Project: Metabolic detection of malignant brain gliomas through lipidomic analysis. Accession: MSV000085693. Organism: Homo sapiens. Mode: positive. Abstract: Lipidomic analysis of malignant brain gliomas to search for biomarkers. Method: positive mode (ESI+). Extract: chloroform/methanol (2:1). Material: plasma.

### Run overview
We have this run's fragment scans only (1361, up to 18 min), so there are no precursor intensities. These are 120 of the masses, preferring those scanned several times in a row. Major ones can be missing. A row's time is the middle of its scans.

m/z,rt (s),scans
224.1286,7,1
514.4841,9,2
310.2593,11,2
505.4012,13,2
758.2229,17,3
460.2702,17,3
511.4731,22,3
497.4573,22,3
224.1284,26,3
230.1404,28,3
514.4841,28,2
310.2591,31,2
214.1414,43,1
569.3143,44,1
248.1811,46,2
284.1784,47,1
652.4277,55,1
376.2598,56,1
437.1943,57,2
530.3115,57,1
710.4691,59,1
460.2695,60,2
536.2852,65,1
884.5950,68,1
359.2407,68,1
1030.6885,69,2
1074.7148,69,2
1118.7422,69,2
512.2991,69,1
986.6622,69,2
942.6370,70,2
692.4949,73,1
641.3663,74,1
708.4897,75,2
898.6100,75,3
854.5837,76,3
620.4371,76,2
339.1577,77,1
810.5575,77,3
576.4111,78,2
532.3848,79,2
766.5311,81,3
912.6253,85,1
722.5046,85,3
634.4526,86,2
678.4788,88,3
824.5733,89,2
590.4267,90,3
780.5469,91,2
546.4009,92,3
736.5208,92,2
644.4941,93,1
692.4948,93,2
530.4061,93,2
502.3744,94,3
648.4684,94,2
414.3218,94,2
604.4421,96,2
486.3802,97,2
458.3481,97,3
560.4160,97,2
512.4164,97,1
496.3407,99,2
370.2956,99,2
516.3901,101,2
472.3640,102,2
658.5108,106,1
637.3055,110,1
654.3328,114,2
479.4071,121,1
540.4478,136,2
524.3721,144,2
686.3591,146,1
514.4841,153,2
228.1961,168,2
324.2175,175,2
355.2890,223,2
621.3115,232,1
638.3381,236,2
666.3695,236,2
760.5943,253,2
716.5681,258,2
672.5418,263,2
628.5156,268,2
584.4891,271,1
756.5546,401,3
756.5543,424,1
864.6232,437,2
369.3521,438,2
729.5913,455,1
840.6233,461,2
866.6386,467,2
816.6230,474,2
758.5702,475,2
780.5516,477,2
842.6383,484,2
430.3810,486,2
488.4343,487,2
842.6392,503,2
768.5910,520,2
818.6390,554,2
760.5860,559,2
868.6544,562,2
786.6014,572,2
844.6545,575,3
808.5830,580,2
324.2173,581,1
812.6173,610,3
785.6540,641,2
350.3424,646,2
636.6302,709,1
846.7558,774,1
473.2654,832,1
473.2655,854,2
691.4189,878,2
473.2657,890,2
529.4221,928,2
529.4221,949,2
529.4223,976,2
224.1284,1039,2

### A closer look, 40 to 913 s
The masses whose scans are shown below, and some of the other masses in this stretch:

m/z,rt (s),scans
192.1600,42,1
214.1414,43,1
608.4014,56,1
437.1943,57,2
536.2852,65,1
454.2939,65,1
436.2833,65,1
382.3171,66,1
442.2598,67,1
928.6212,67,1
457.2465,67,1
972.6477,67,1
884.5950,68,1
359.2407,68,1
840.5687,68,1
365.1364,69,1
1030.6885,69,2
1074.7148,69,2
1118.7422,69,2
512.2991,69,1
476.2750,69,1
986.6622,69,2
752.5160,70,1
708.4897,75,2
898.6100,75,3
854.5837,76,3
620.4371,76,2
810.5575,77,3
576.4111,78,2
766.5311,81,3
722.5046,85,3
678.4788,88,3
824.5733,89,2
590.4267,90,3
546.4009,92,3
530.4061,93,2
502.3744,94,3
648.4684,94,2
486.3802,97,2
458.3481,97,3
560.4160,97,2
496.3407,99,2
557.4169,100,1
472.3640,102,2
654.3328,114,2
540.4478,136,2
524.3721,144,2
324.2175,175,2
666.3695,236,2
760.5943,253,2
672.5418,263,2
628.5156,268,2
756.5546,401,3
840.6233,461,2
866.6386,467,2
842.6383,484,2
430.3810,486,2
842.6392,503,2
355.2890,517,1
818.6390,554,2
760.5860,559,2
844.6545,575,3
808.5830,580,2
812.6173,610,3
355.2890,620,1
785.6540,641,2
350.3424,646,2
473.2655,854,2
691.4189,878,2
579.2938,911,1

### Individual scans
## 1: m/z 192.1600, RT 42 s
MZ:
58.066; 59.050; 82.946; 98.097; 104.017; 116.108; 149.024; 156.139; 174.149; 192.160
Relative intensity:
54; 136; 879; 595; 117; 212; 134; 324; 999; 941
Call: [M+H]+ of C9H21NO3, probably Triisopropanolamine, CC(O)CN(CC(C)O)CC(C)O. Likely class: Organonitrogen compounds.
Peak assignments: 58.066 C3H8N+; 59.050 C3H7O+; 98.097 C6H12N+; 116.108 C6H14NO+ loss of C3H8O2; 156.139 C9H18NO+ loss of 2 H2O; 174.149 C9H20NO2+ loss of H2O; 192.160 C9H22NO3+ (precursor)
Ranked candidates for C9H21NO3 [M+H]+: Triisopropanolamine, CC(O)CN(CC(C)O)CC(C)O (0.82); something else (0.18)

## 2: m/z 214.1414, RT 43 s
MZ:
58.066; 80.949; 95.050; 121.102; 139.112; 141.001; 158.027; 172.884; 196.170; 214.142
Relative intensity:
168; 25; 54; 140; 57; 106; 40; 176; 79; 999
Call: Appears at about the same time as scan 1, and the two masses fit one molecule, C9H21NO3, as [M+H]+ there and [M+Na]+ here. So this ion is probably C9H21NNaO3+.

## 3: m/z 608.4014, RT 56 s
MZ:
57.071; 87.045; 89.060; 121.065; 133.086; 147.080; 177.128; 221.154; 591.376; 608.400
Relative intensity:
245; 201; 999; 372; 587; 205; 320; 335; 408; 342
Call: [M+NH4]+ of C30H54O11; a weak lead is CCCCc1ccc(OCCOCCOCCOCCOCCOCCOCCOCCOCCOCCO)cc1 or something close to it. Likely class: Benzene and substituted derivatives.
Peak assignments: 57.071 C4H9+; 87.045 C4H7O2+; 89.060 C4H9O2+; 121.065 C8H9O+; 133.086 C6H13O3+; 147.080 C10H11O+; 177.128 C12H17O+; 221.154 C14H21O2+; 591.376 C30H55O11+ loss of NH3; 608.400 C30H58NO11+ (precursor)
Ranked candidates for C30H54O11 [M+NH4]+: CCCCc1ccc(OCCOCCOCCOCCOCCOCCOCCOCCOCCOCCO)cc1 (0.24); CC(C)(C)c1ccc(OCCOCCOCCOCCOCCOCCOCCOCCOCCOCCO)cc1 (in silico) (0.09); something else (0.67)

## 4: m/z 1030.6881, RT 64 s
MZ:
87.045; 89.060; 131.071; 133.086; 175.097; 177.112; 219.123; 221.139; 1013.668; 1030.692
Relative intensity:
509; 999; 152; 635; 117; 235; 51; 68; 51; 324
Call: [M+NH4]+ of C51H96O19, probably CCCCCCCCCc1ccc(OCCOCCOCCOCCOCCOCCOCCOCCOCCOCCOCCOCCOCCOCCOCCOCCOCCOCCO)cc1.
Peak assignments: 87.045 C4H7O2+; 89.060 C4H9O2+; 131.071 C6H11O3+; 133.086 C6H13O3+; 175.097 C8H15O4+; 177.112 C8H17O4+; 219.123 C10H19O5+; 221.139 C10H21O5+; 1013.668 C51H97O19+ loss of NH3; 1030.692 C51H100NO19+ (precursor)
Ranked candidates for C51H96O19 [M+NH4]+: CCCCCCCCCc1ccc(OCCOCCOCCOCCOCCOCCOCCOCCOCCOCCOCCOCCOCCOCCOCCOCCOCCOCCO)cc1 (0.72); something else (0.28)

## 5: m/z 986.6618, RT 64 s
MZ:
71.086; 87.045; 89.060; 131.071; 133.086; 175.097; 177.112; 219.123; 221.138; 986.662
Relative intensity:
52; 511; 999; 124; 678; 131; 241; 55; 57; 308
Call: Likely formula C49H92O18 ([M+NH4]+, ion C49H96NO18+).
Peak assignments: 71.086 C5H11+; 87.045 C4H7O2+; 89.060 C4H9O2+; 131.071 C6H11O3+; 133.086 C6H13O3+; 175.097 C8H15O4+; 177.112 C8H17O4+; 219.123 C10H19O5+; 986.662 C49H96NO18+ (precursor)
Ranked candidates for C49H92O18 [M+NH4]+: CCCCCCCCCc1ccc(OCCOCCOCCOCCOCCOCCOCCOCCOCCOCCOCCOCCOCCOCCOCCOCCOCCO)cc1 (0.41); something else (0.59)

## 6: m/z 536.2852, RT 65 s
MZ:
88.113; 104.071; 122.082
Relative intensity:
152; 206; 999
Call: Small ions: 122.082 C4H12NO3+, 104.071 C4H10NO2+, 88.113 C5H14N+. Formula candidates: C28H42NO9+, score 0.19. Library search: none.

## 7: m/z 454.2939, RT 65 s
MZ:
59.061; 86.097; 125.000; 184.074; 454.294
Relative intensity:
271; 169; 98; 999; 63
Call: Lipid: LPC 13:0 (C21H44NO7P, [M+H]+).
Peak assignments: 86.097 C5H12N+; 125.000 C2H6O4P+; 184.074 C5H15NO4P+; 454.294 C21H45NO7P+ (precursor)

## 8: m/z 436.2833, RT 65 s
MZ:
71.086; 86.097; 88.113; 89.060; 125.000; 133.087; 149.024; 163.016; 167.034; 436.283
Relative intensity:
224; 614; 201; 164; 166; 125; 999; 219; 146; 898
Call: A weak lead: LPC 13:0, C21H44NO7P, [M+H-H2O]+. Another ion of the same compound would help confirm this.
Peak assignments: 71.086 C5H11+; 86.097 C5H12N+; 88.113 C5H14N+; 125.000 C2H6O4P+; 149.024 C8H5O3+; 163.016 C5H8O4P+; 436.283 C21H43NO6P+ (precursor)

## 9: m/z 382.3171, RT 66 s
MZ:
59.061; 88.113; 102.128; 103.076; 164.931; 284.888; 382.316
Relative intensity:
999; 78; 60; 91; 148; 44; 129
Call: Small ions: 103.076 C5H11O2+, 102.128 C6H16N+, 88.113 C5H14N+. Formula: undetermined. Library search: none.

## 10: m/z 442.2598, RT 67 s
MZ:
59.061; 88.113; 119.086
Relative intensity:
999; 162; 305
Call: Small ions: 119.086 C9H11+, 88.113 C5H14N+. Formula: undetermined. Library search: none.

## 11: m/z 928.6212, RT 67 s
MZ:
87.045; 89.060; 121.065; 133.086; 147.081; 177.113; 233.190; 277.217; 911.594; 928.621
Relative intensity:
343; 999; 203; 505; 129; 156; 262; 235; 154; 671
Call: [M+NH4]+ of C46H86O17; a weak lead is CC(C)(C)CC(C)(C)c1ccc(OCCOCCOCCOCCOCCOCCOCCOCCOCCOCCOCCOCCOCCOCCOCCOCCO)cc1 or something close to it.
Peak assignments: 87.045 C4H7O2+; 89.060 C4H9O2+; 121.065 C8H9O+; 133.086 C6H13O3+; 147.081 C10H11O+; 177.113 C8H17O4+; 233.190 C16H25O+; 277.217 C18H29O2+; 928.621 C46H90NO17+ (precursor)
Ranked candidates for C46H86O17 [M+NH4]+: CC(C)(C)CC(C)(C)c1ccc(OCCOCCOCCOCCOCCOCCOCCOCCOCCOCCOCCOCCOCCOCCOCCOCCO)cc1 (0.32); CCCCCCCCc1ccc(OCCOCCOCCOCCOCCOCCOCCOCCOCCOCCOCCOCCOCCOCCOCCOCCO)cc1 (0.14); something else (0.54)

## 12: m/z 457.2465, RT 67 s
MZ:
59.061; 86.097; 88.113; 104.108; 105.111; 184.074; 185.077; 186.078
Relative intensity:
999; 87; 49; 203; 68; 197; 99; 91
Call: Small ions: 104.108 C5H14NO+, 86.097 C5H12N+. Commonly read as 104.108 (choline), though other structures fit. Formula: undetermined. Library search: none.

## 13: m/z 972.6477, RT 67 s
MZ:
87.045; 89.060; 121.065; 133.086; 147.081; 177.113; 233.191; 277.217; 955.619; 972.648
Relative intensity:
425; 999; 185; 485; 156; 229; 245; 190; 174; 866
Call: Likely formula C48H90O18 ([M+NH4]+, ion C48H94NO18+).
Peak assignments: 87.045 C4H7O2+; 89.060 C4H9O2+; 121.065 C8H9O+; 133.086 C6H13O3+; 147.081 C10H11O+; 177.113 C8H17O4+; 233.191 C16H25O+; 277.217 C18H29O2+; 972.648 C48H94NO18+ (precursor)
Ranked candidates for C48H90O18 [M+NH4]+: CC(C)(C)CC(C)(C)c1ccc(OCCOCCOCCOCCOCCOCCOCCOCCOCCOCCOCCOCCOCCOCCOCCOCCOCCO)cc1 (0.41); CCCCCCCCc1ccc(OCCOCCOCCOCCOCCOCCOCCOCCOCCOCCOCCOCCOCCOCCOCCOCCOCCO)cc1 (0.09); something else (0.50)

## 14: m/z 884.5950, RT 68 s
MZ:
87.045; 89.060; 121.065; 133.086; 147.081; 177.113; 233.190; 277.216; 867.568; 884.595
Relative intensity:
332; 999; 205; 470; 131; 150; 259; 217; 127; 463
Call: [M+NH4]+ of C44H82O16; best candidate, uncertain: CC(C)(C)CC(C)(C)c1ccc(OCCOCCOCCOCCOCCOCCOCCOCCOCCOCCOCCOCCOCCOCCOCCO)cc1.
Peak assignments: 87.045 C4H7O2+; 89.060 C4H9O2+; 121.065 C8H9O+; 133.086 C6H13O3+; 147.081 C10H11O+; 177.113 C8H17O4+; 233.190 C16H25O+; 277.216 C18H29O2+; 867.568 C44H83O16+ loss of NH3; 884.595 C44H86NO16+ (precursor)
Ranked candidates for C44H82O16 [M+NH4]+: CC(C)(C)CC(C)(C)c1ccc(OCCOCCOCCOCCOCCOCCOCCOCCOCCOCCOCCOCCOCCOCCOCCO)cc1 (0.56); something else (0.44)

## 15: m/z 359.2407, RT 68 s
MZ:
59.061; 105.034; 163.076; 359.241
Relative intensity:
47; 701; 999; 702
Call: Ion formula C17H36NaO6+; adduct and structure open. Another ion of the same compound would help confirm this.

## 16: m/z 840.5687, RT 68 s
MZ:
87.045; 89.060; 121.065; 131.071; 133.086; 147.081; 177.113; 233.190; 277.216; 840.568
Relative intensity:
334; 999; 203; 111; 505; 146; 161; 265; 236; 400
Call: Likely formula C42H78O15 ([M+NH4]+, ion C42H82NO15+).
Peak assignments: 87.045 C4H7O2+; 89.060 C4H9O2+; 121.065 C8H9O+; 131.071 C6H11O3+; 133.086 C6H13O3+; 147.081 C10H11O+; 177.113 C8H17O4+; 233.190 C16H25O+; 277.216 C18H29O2+; 840.568 C42H82NO15+ (precursor)

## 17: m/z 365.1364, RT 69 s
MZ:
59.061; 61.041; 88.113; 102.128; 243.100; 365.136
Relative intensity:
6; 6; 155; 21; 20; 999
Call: Ion formula C20H22NaO5+; adduct and structure open. Another ion of the same compound would help confirm this.

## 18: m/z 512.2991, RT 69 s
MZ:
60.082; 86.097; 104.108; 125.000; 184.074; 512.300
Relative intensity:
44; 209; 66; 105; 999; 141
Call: A weak lead: PC 15:0;O, C23H46NO9P, [M+H]+.
Peak assignments: 60.082 C3H10N+; 86.097 C5H12N+; 104.108 C5H14NO+; 125.000 C2H6O4P+; 184.074 C5H15NO4P+; 512.300 C23H47NO9P+ (precursor)

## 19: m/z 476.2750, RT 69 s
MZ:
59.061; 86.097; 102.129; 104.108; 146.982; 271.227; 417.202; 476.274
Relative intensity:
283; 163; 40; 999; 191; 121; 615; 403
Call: Elutes with scan 7, and together they fit one molecule, C21H44NO7P, as [M+H]+ there and [M+Na]+ here. A weak lead: LPC 13:0, C21H44NO7P, [M+Na]+.
Peak assignments: 86.097 C5H12N+; 102.129 C6H16N+; 104.108 C5H14NO+; 146.982 C2H5NaO4P+; 271.227 C16H31O3+; 417.202 C18H35NaO7P+ loss of C3H9N; 476.274 C21H44NNaO7P+ (precursor)

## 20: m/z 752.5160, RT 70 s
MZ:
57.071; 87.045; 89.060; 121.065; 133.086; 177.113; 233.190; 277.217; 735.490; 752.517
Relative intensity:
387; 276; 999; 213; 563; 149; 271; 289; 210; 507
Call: [M+NH4]+ of C38H70O13, probably CC(C)(C)CC(C)(C)c1ccc(OCCOCCOCCOCCOCCOCCOCCOCCOCCOCCOCCOCCO)cc1. Likely class: Benzene and substituted derivatives.
Peak assignments: 57.071 C4H9+; 87.045 C4H7O2+; 89.060 C4H9O2+; 121.065 C8H9O+; 133.086 C6H13O3+; 177.113 C8H17O4+; 233.190 C16H25O+; 277.217 C18H29O2+; 735.490 C38H71O13+ loss of NH3; 752.517 C38H74NO13+ (precursor)
Ranked candidates for C38H70O13 [M+NH4]+: CC(C)(C)CC(C)(C)c1ccc(OCCOCCOCCOCCOCCOCCOCCOCCOCCOCCOCCOCCO)cc1 (0.74); CCCCCCCCc1ccc(OCCOCCOCCOCCOCCOCCOCCOCCOCCOCCOCCOCCO)cc1 (0.04); something else (0.22)

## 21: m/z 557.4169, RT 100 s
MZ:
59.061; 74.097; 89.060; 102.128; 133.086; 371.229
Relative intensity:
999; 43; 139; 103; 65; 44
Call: Ion formula probably C30H57N2O7+. Another ion of the same compound would help confirm this.
Peak assignments: 59.061 C2H7N2+; 74.097 C4H12N+; 102.128 C6H16N+

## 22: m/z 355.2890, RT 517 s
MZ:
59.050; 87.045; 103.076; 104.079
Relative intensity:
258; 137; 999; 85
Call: Likely formula C17H36O6 ([M+NH4]+, ion C17H40NO6+). Likely class: Organooxygen compounds. The selected precursor is its M+1 isotope peak.

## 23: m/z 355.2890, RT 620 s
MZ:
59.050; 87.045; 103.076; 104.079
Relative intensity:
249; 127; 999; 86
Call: Likely formula C17H36O6 ([M+NH4]+, ion C17H40NO6+). Likely class: Organooxygen compounds. The selected precursor is its M+1 isotope peak.

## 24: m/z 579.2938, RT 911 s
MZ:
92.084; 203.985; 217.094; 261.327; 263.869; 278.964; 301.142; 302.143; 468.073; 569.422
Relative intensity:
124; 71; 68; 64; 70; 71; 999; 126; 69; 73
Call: Ion formula probably C32H44NaO8+.
Peak assignments: 301.142 C16H22NaO4+

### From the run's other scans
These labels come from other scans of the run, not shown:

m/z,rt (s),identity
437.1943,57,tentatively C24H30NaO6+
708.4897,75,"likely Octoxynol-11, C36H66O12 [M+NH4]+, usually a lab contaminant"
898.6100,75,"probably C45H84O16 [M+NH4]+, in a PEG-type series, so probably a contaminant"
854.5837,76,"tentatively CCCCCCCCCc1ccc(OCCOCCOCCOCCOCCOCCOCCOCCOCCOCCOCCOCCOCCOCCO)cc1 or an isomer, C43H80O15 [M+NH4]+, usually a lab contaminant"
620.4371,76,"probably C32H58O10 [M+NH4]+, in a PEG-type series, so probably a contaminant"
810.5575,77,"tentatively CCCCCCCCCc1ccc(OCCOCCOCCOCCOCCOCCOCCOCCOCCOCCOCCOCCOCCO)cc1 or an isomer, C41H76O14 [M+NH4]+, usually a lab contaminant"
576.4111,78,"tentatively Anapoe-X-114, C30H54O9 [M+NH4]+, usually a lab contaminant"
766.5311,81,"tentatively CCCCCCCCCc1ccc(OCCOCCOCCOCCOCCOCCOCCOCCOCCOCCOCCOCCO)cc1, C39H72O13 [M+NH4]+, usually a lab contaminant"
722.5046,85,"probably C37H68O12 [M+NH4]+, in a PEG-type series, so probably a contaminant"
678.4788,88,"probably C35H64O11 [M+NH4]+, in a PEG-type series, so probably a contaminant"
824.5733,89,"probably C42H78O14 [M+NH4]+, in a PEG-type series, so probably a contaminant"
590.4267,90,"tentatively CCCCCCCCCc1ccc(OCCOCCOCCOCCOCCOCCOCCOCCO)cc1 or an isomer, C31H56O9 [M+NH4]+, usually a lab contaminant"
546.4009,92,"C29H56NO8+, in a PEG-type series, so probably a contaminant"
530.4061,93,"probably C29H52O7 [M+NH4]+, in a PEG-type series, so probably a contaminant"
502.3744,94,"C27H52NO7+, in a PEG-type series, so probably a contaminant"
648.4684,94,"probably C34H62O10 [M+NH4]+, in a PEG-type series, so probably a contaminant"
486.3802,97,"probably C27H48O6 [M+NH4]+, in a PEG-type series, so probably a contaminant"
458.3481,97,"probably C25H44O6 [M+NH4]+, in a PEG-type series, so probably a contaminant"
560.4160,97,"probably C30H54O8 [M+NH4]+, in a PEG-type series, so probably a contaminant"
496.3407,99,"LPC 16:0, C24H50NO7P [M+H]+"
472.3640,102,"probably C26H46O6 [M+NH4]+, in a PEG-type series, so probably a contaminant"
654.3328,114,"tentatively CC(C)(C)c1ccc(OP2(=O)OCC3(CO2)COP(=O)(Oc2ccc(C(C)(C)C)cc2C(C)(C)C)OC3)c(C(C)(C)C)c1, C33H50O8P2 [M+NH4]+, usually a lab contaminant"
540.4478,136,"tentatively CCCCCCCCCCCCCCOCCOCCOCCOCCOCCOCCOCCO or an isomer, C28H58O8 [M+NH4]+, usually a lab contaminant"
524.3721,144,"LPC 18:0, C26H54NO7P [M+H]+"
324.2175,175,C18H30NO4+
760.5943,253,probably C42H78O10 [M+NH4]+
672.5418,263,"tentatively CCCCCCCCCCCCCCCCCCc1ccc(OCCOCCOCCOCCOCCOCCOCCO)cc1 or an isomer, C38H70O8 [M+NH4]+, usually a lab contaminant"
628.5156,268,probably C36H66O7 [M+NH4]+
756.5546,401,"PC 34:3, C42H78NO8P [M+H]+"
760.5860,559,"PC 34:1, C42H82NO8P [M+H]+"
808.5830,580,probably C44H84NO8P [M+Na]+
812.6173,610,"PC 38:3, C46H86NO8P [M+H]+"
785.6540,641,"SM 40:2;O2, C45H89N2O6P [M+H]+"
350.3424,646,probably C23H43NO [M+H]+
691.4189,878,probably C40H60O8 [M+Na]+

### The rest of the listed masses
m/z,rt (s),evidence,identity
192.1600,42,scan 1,"likely Triisopropanolamine, C9H21NO3 [M+H]+, usually a lab contaminant"
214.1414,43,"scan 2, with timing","probably [M+Na]+ of the molecule that gives 192.1600 (likely Triisopropanolamine), usually a lab contaminant"
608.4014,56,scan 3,"tentatively CCCCc1ccc(OCCOCCOCCOCCOCCOCCOCCOCCOCCOCCO)cc1 or an isomer, C30H54O11 [M+NH4]+, usually a lab contaminant"
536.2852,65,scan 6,no label
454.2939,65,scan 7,"LPC 13:0, C21H44NO7P [M+H]+"
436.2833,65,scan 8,"tentatively LPC 13:0, C21H44NO7P [M+H-H2O]+, often an added standard"
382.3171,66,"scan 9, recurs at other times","no label (perhaps background, or a peak's tail)"
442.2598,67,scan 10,no label
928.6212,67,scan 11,"tentatively CC(C)(C)CC(C)(C)c1ccc(OCCOCCOCCOCCOCCOCCOCCOCCOCCOCCOCCOCCOCCOCCOCCOCCO)cc1 or an isomer, C46H86O17 [M+NH4]+, usually a lab contaminant"
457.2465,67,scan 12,no label
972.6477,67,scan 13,"probably C48H90O18 [M+NH4]+, in a PEG-type series, so probably a contaminant"
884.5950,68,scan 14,"tentatively CC(C)(C)CC(C)(C)c1ccc(OCCOCCOCCOCCOCCOCCOCCOCCOCCOCCOCCOCCOCCOCCOCCO)cc1, C44H82O16 [M+NH4]+, usually a lab contaminant"
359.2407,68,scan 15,probably C17H36NaO6+
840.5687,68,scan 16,"probably C42H78O15 [M+NH4]+, in a PEG-type series, so probably a contaminant"
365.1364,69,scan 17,probably C20H22NaO5+
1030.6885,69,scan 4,"likely CCCCCCCCCc1ccc(OCCOCCOCCOCCOCCOCCOCCOCCOCCOCCOCCOCCOCCOCCOCCOCCOCCOCCO)cc1, C51H96O19 [M+NH4]+, usually a lab contaminant"
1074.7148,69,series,"likely a PEG-type polymer or detergent, one of a series 44.026 Da apart in neutral mass"
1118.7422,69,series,"likely a PEG-type polymer or detergent, one of a series 44.026 Da apart in neutral mass"
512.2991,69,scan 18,"tentatively PC 15:0;O, C23H46NO9P [M+H]+"
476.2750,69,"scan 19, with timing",probably [M+Na]+ of the molecule that gives 454.2939 (LPC 13:0)
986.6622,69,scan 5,"probably C49H92O18 [M+NH4]+, in a PEG-type series, so probably a contaminant"
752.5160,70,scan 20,"likely CC(C)(C)CC(C)(C)c1ccc(OCCOCCOCCOCCOCCOCCOCCOCCOCCOCCOCCOCCO)cc1, C38H70O13 [M+NH4]+, usually a lab contaminant"
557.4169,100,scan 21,tentatively C30H57N2O7+
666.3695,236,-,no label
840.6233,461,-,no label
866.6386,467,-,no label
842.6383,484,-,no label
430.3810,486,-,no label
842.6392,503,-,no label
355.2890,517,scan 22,perhaps an isotope peak of C17H40NO6+
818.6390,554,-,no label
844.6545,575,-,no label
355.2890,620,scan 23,perhaps an isotope peak of C17H40NO6+
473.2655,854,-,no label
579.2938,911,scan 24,tentatively C32H44NaO8+

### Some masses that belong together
- At 42 s, 2 masses probably come from one molecule, likely Triisopropanolamine (C9H21NO3), usually a lab contaminant: 192.1600 [M+H]+ and 214.1414 [M+Na]+.
- At 65 s, 2 masses probably come from one molecule, LPC 13:0 (C21H44NO7P): 454.2939 [M+H]+ and 476.2750 [M+Na]+.